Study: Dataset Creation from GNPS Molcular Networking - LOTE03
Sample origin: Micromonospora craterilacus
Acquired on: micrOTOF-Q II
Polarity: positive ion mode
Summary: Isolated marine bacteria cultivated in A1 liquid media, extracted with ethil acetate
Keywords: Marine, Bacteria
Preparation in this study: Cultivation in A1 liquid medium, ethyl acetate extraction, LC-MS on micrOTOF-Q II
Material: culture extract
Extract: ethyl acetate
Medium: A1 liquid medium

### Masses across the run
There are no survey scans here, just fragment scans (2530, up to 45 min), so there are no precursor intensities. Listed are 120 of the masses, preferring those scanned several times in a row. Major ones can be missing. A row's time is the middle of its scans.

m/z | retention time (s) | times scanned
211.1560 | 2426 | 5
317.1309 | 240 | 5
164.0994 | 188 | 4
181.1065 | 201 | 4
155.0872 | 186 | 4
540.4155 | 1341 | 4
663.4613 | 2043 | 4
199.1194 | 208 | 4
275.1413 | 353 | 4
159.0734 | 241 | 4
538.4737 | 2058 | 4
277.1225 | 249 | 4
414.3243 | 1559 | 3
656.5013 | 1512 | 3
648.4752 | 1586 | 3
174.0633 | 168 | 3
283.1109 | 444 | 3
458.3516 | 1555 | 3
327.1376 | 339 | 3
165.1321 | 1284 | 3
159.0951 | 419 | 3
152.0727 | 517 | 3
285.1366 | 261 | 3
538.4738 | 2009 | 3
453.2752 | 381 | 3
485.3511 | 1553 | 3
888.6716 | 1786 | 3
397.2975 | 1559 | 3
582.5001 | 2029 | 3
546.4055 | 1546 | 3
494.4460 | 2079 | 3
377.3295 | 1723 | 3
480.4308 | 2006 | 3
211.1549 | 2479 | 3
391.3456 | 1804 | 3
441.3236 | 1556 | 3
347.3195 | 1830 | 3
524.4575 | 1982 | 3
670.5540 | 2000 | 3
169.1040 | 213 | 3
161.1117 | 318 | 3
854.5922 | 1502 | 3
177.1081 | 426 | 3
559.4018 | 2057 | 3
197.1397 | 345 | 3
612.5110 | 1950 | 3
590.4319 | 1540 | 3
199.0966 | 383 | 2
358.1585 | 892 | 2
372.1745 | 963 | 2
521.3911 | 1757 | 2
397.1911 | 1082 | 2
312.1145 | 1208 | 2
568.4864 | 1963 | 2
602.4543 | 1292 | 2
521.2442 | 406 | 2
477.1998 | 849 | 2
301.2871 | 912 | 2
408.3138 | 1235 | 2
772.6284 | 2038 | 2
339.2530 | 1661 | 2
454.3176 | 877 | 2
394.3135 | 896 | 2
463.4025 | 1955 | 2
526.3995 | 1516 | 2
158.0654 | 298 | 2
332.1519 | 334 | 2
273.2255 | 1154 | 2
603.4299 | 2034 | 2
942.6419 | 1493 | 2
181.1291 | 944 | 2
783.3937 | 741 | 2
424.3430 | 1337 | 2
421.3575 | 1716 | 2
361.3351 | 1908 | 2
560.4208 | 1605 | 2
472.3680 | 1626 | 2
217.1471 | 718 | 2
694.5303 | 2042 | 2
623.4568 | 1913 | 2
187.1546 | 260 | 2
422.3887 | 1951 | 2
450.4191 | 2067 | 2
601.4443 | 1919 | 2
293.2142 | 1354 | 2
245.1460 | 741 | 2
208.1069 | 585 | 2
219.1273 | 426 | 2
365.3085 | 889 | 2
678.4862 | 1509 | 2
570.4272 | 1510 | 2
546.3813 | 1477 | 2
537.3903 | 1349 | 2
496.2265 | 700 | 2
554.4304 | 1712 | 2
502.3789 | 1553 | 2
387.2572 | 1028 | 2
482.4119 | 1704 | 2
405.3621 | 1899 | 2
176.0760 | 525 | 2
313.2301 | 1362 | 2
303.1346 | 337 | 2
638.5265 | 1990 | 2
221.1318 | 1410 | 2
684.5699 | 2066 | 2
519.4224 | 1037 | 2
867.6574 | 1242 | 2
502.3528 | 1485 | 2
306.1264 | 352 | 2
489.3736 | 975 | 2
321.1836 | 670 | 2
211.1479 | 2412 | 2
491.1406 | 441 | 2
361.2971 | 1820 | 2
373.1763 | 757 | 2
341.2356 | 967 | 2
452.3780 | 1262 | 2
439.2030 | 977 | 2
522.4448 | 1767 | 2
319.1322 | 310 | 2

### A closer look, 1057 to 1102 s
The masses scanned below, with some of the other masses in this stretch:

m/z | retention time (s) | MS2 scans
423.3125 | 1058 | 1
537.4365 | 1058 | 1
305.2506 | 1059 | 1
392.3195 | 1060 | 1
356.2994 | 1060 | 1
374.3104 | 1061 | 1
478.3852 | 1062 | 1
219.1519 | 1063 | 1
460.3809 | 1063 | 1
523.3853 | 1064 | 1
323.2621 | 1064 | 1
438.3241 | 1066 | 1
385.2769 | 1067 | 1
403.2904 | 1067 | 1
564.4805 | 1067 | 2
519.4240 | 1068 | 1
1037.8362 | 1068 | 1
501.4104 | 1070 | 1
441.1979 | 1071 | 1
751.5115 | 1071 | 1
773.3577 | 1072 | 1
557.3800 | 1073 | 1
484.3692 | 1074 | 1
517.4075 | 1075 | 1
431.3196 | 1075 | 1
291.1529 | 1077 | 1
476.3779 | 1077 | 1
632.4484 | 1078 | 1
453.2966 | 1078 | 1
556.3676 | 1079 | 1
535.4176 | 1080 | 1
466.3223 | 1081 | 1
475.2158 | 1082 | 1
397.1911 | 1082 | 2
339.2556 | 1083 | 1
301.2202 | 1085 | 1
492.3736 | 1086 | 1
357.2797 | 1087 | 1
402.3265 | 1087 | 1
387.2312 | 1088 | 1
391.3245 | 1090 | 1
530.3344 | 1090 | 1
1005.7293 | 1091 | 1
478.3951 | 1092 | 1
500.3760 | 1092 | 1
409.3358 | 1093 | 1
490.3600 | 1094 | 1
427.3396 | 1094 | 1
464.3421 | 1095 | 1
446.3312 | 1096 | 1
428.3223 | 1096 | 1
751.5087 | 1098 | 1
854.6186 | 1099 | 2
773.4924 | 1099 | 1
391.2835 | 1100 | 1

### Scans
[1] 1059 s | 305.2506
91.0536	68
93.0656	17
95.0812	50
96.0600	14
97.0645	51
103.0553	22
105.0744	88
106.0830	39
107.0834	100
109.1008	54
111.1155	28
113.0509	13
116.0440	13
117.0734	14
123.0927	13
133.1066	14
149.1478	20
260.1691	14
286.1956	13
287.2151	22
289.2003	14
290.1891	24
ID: Tentative composition C20H33O2+. Much of the strong signal is not assigned to this ion.

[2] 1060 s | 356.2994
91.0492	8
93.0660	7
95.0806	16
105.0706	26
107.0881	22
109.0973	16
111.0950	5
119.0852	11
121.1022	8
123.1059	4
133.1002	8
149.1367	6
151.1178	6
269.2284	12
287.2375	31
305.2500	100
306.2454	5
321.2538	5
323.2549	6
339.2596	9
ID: Tentative composition C24H38NO+. This scan alone may not settle the call. Much of the strong signal is not assigned to this ion.

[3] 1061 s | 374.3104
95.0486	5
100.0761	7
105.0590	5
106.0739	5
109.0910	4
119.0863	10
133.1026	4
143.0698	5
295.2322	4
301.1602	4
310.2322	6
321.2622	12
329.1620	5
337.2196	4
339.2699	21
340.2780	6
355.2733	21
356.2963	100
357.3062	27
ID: Tentative composition C24H40NO2+. This scan alone may not settle the call. Estimated probability 0.88.
Peaks: 95.0486 = C6H7O+; 100.0761 = C5H10NO+; 119.0863 = C9H11+; 133.1026 = C10H13+; 339.2699 = C24H35O+; 356.2963 = C24H38NO+

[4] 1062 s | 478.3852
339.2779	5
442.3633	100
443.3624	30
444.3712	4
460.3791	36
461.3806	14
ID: Neutral losses: 2 H2O to 442.3633.

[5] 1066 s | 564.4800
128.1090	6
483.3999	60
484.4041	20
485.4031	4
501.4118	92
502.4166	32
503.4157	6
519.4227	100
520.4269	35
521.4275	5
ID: Neutral losses: C2H7N to 519.4227. Ranked ion formulas (unconfirmed): C38H62NO2+, score 0.66. Top candidate: [M+H]+ of C38H61NO2. Under C38H62NO2+: assigned ions: 519.4227 C36H55O2+, 501.4118 C36H53O+, 483.3999 C36H51+, 128.1090 C7H14NO+.

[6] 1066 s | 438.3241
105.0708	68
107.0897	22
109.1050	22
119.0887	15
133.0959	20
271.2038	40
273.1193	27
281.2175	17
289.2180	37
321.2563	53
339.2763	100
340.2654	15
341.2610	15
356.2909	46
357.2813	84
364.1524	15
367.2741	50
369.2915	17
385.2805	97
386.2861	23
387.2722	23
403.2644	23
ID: Tentative composition C25H44NO5+. Estimated probability 0.59.
Peaks: 105.0708 = C8H9+; 289.2180 = C19H29O2+; 321.2563 = C24H33+; 340.2654 = C23H34NO+; 357.2813 = C24H37O2+

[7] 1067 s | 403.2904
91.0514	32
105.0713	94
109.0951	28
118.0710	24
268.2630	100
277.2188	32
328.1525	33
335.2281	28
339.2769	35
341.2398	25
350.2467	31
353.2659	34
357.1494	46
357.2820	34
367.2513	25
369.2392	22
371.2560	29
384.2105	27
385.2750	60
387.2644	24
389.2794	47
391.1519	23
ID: Neutral losses: CH2O2 to 357.2820, C5H8 to 335.2281.

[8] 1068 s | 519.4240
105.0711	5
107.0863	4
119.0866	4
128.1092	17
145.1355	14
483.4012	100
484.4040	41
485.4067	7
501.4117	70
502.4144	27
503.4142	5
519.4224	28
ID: C31H55N2O4+; most likely C31H54N2O4 as [M+H]+. No structure assigned. This scan alone may not settle the call. Estimated probability 0.75.
Peaks: 105.0711 = C8H9+; 107.0863 = C8H11+; 119.0866 = C9H11+; 145.1355 = C7H17N2O+; 501.4117 = C31H53N2O3+; 519.4224 = C31H55N2O4+ (precursor)
Possible structures for C31H54N2O4 [M+H]+ (probability): 12% CC(=O)NCCCCCNC(=O)CCC(C)C1CCC2C3CCC4CC(O)CCC4(C)C3CC(O)C12C (in silico); 88% none of these

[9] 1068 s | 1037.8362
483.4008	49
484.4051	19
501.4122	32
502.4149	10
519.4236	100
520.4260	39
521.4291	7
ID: Elutes with scan 8, and the two masses fit one molecule, C31H54N2O4, as [M+H]+ there and [2M+H]+ here. So this ion is probably C62H109N4O8+.

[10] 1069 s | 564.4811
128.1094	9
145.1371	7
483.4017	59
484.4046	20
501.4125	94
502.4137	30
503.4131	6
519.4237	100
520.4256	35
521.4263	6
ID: Neutral losses: C2H7N to 519.4237. Ranked ion formulas (unconfirmed): C38H62NO2+, score 0.65. Top candidate: [M+H]+ of C38H61NO2. Under C38H62NO2+: assigned ions: 519.4237 C36H55O2+, 501.4125 C36H53O+, 483.4017 C36H51+.

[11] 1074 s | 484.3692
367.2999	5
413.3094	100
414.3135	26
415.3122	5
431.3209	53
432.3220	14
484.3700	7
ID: C27H50NO6+; most likely C27H46O6 as [M+NH4]+. No structure assigned. Estimated probability 0.92. Class: Steroids and steroid derivatives.
Peaks: 367.2999 = C26H39O+; 413.3094 = C27H41O3+; 431.3209 = C27H43O4+
Possible structures for C27H46O6 [M+NH4]+ (probability): 29% CC(CCC(O)C(C)C(=O)O)C1CCC2C3C(O)CC4CC(O)CCC4(C)C3CC(O)C12C; 9% CC(CCCC(C)(O)C(=O)O)C1CCC2C3C(O)CC4CC(O)CCC4(C)C3CC(O)C12C; 8% CC(CC(O)CC(C)C1CCC2C3C(O)CC4CC(O)CCC4(C)C3CC(O)C12C)C(=O)O; 7% CC(CCCC(C)C1CCC2C3C(O)C(O)C4CC(O)CCC4(C)C3CC(O)C12C)C(=O)O; 5% CC(CCCC(CO)C(=O)O)C1CCC2C3C(O)CC4CC(O)CCC4(C)C3CC(O)C12C; 42% none of these

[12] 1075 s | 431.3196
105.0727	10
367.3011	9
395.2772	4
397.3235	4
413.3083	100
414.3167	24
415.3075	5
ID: Appears at about the same time as scan 11, and together they fit one molecule, C27H46O6, as [M+NH4]+ there and [M+H-2H2O]+ here. The ion is then C27H43O4+.
Peaks: 367.3011 = C26H39O+; 413.3083 = C27H41O3+

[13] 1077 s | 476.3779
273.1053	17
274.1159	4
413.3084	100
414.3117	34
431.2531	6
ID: Ranked ion formulas (unconfirmed): C29H50NO4+, score 0.14.

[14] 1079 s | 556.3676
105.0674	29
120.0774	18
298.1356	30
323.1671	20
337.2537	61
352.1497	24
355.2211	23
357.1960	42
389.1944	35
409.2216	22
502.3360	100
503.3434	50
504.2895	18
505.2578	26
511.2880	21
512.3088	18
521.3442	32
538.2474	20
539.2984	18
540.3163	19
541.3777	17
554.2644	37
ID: C33H50NO6+; most likely C33H49NO6 as [M+H]+. No structure assigned. This scan alone may not settle the call. Estimated probability 0.70.
Peaks: 323.1671 = C21H23O3+; 337.2537 = C24H33O+; 389.1944 = C22H29O6+; 502.3360 = C33H44NO3+; 503.3434 = C30H47O6+
Possible structures for C33H49NO6 [M+H]+ (probability): 17% Phe-CA, CC(CCC(=O)NC(Cc1ccccc1)C(=O)O)C1CCC2C3C(O)CC4CC(O)CCC4(C)C3CC(O)C12C; 7% CCOC(=O)c1ccc(NC(=O)CCC(C)C2CCC3C4C(O)CC5CC(O)CCC5(C)C4CC(O)C23C)cc1; 3% CCOC(=O)c1cccc(NC(=O)CCC(C)C2CCC3C4C(O)CC5CC(O)CCC5(C)C4CC(O)C23C)c1; 3% COC(=O)C(NC(=O)CCC(C)C1CCC2C3C(O)CC4CC(O)CCC4(C)C3CC(O)C12C)c1ccccc1; 70% none of these

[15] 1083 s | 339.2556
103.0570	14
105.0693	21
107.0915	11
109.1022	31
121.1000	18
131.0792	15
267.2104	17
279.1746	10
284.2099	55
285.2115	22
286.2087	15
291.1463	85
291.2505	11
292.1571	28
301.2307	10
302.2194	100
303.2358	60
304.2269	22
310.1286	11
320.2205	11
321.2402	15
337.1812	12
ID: Neutral losses: 2 H2O to 303.2358, CH4S to 291.2505. By mass alone: 109.1022 C8H13+.

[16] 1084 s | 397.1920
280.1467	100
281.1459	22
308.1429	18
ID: [M+H]+ of C21H24N4O4; a weak lead is CC(C)CC(NC(=O)c1cc2c(cn1)[nH]c1ccccc12)C(=O)NC(C)C(=O)O or something close to it. Estimated probability 0.51. Class: Carboxylic acids and derivatives.
Peaks: 280.1467 = C17H18N3O+; 308.1429 = C18H18N3O2+
Possible structures for C21H24N4O4 [M+H]+ (probability): 18% CC(C)CC(NC(=O)c1cc2c(cn1)[nH]c1ccccc12)C(=O)NC(C)C(=O)O; 11% CCC(C)C(NC(=O)c1cc2c(cn1)[nH]c1ccccc12)C(=O)NC(C)C(=O)O; 71% none of these

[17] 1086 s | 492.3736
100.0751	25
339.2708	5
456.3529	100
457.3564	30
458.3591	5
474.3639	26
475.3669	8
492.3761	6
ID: C29H50NO5+; most likely C29H49NO5 as [M+H]+. No structure assigned. Estimated probability 0.88. Class: Steroids and steroid derivatives.
Peaks: 100.0751 = C5H10NO+; 456.3529 = C29H46NO3+; 474.3639 = C29H48NO4+
Possible structures for C29H49NO5 [M+H]+ (probability): 6% CC(CCC(=O)NCCCCC(=O)O)C1CCC2C3CC(O)C4CC(O)CCC4(C)C3CCC12C (in silico); 4% Val-UDCA, CC(C)C(NC(=O)CCC(C)C1CCC2C3C(O)CC4CC(O)CCC4(C)C3CCC12C)C(=O)O; 90% none of these

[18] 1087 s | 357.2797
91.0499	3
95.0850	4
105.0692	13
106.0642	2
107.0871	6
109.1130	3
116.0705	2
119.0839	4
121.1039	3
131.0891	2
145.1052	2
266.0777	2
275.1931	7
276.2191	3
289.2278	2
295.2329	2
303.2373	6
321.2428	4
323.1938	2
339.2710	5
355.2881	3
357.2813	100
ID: Tentative composition C24H37O2+. This scan alone may not settle the call.

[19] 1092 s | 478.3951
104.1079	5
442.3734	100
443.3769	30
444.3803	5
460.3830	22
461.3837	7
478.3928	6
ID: Tentative composition C29H52NO4+. Estimated probability 0.80.
Peaks: 104.1079 = C5H14NO+; 442.3734 = C29H48NO2+; 460.3830 = C29H50NO3+; 478.3928 = C29H52NO4+ (precursor)

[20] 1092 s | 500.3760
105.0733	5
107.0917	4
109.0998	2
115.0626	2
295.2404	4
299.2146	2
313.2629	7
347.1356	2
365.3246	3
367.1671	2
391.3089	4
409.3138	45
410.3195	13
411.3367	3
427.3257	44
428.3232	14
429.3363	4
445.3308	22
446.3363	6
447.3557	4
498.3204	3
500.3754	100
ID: C29H51NNaO4+; most likely C29H51NO4 as [M+Na]+. No structure assigned. Another ion of the same compound would help confirm this. Estimated probability 0.70.
Peaks: 365.3246 = C27H41+; 409.3138 = C28H41O2+; 427.3257 = C28H43O3+; 500.3754 = C29H51NNaO4+ (precursor)

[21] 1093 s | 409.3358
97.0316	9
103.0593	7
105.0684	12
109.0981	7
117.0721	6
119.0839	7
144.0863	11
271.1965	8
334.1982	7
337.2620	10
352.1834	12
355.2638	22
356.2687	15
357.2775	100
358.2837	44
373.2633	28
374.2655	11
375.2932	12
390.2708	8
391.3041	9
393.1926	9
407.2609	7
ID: Ranked ion formulas (unconfirmed): C25H45O4+, score 0.11.

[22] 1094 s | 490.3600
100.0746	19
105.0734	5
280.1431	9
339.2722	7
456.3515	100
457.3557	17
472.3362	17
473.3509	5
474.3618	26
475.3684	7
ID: Ion formula C29H48NO5+; adduct and structure open.

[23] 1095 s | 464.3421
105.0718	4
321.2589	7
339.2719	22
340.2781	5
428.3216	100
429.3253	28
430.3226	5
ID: [M+H]+ of C27H45NO5; probably CC(CCC(=O)NCCC(=O)O)C1CCC2C3CCC4CC(O)CCC4(C)C3CC(O)C12C or a near isomer. Estimated probability 0.74. Class: Steroids and steroid derivatives.
Peaks: 105.0718 = C8H9+; 321.2589 = C24H33+; 339.2719 = C24H35O+; 428.3216 = C27H42NO3+

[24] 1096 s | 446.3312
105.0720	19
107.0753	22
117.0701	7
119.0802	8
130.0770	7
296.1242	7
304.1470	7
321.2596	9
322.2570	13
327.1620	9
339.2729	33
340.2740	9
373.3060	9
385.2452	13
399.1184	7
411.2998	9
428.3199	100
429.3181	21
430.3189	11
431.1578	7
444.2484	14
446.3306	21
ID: Appears at about the same time as scan 23, and the two masses fit one molecule, C27H45NO5, as [M+H]+ there and [M+H-H2O]+ here. So this ion is probably C27H44NO4+.

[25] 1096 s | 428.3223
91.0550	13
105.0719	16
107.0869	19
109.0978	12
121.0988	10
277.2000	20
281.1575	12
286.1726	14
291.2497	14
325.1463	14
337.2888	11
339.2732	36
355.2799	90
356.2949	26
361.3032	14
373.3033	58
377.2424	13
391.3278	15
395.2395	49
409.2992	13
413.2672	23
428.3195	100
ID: By mass alone: 107.0869 C8H11+.

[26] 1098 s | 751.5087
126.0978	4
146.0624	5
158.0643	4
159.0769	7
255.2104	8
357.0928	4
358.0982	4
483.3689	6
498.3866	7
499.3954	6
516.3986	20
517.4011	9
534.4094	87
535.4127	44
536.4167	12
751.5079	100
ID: Ranked ion formulas (unconfirmed): C41H72N2O8P+, score 0.20.

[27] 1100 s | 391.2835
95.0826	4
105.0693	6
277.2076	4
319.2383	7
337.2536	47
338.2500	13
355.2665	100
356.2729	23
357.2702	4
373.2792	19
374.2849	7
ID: [M+H-H2O]+ of C24H40O5; probably cholic acid, CC(CCC(=O)O)C1CCC2C3C(O)CC4CC(O)CCC4(C)C3CC(O)C12C or a near isomer. Estimated probability 0.74. Class: Steroids and steroid derivatives.
Peaks: 105.0693 = C8H9+; 337.2536 = C24H33O+; 355.2665 = C24H35O2+

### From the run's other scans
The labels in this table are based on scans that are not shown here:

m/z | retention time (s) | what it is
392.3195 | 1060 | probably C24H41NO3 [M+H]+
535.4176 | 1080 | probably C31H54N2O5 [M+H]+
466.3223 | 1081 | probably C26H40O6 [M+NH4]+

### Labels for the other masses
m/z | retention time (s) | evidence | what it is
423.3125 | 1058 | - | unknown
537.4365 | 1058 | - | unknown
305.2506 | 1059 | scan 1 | tentatively C20H33O2+ (the spectrum may be mixed)
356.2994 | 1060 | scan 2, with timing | probably [M+H-2H2O]+ of the molecule that gives 392.3195 (C24H41NO3)
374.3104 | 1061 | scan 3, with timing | probably [M+H-H2O]+ of the molecule that gives 392.3195 (C24H41NO3)
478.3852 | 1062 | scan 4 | unknown
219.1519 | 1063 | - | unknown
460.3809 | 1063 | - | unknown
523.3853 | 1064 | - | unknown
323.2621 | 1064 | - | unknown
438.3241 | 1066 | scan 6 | tentatively C25H44NO5+
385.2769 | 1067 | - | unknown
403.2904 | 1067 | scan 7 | unknown
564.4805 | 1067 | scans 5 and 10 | unknown
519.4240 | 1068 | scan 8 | probably C31H54N2O4 [M+H]+
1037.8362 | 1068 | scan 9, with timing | probably [2M+H]+ of the molecule that gives 519.4240 (C31H54N2O4)
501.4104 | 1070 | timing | probably [M+H-H2O]+ of the molecule that gives 519.4240 (C31H54N2O4)
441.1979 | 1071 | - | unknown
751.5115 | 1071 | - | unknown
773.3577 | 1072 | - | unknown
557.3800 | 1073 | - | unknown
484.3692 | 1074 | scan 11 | probably C27H46O6 [M+NH4]+
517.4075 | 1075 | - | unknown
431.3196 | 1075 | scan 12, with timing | probably [M+H-2H2O]+ of the molecule that gives 484.3692 (C27H46O6)
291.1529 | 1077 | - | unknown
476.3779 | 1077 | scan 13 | unknown
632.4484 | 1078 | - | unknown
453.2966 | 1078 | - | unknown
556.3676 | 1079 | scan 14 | probably C33H49NO6 [M+H]+
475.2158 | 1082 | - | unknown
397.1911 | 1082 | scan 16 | tentatively CC(C)CC(NC(=O)c1cc2c(cn1)[nH]c1ccccc12)C(=O)NC(C)C(=O)O or an isomer, C21H24N4O4 [M+H]+
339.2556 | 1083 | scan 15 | unknown
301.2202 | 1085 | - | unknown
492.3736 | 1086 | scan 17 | probably C29H49NO5 [M+H]+
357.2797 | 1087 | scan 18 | tentatively C24H37O2+
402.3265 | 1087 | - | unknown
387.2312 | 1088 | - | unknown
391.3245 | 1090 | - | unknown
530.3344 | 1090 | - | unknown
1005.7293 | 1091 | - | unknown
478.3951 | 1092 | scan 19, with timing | probably [M+H]+ of the molecule that gives 500.3760 (C29H51NO4)
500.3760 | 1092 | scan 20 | probably C29H51NO4 [M+Na]+
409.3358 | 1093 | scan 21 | unknown
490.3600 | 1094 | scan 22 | probably C29H48NO5+
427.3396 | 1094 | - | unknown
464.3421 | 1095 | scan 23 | likely CC(CCC(=O)NCCC(=O)O)C1CCC2C3CCC4CC(O)CCC4(C)C3CC(O)C12C or an isomer, C27H45NO5 [M+H]+
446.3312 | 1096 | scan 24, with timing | probably [M+H-H2O]+ of the molecule that gives 464.3421 (C27H45NO5)
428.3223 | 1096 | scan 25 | unknown
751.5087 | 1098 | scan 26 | unknown
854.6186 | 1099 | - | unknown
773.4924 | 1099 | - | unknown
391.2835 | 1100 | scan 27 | likely cholic acid or an isomer, C24H40O5 [M+H-H2O]+

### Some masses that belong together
- At 1060 s, 3 masses probably come from one molecule, C24H41NO3: 392.3195 [M+H]+, 374.3104 [M+H-H2O]+ and 356.2994 [M+H-2H2O]+.
- At 1068 s, 3 masses probably come from one molecule, C31H54N2O4: 519.4240 [M+H]+, 501.4104 [M+H-H2O]+ and 1037.8362 [2M+H]+.
- At 1074 s, 2 masses probably come from one molecule, C27H46O6: 484.3692 [M+NH4]+ and 431.3196 [M+H-2H2O]+.
- At 1092 s, 2 masses probably come from one molecule, C29H51NO4: 500.3760 [M+Na]+ and 478.3951 [M+H]+.
- At 1095 s, 2 masses probably come from one molecule, likely CC(CCC(=O)NCCC(=O)O)C1CCC2C3CCC4CC(O)CCC4(C)C3CC(O)C12C or an isomer (C27H45NO5): 464.3421 [M+H]+ and 446.3312 [M+H-H2O]+.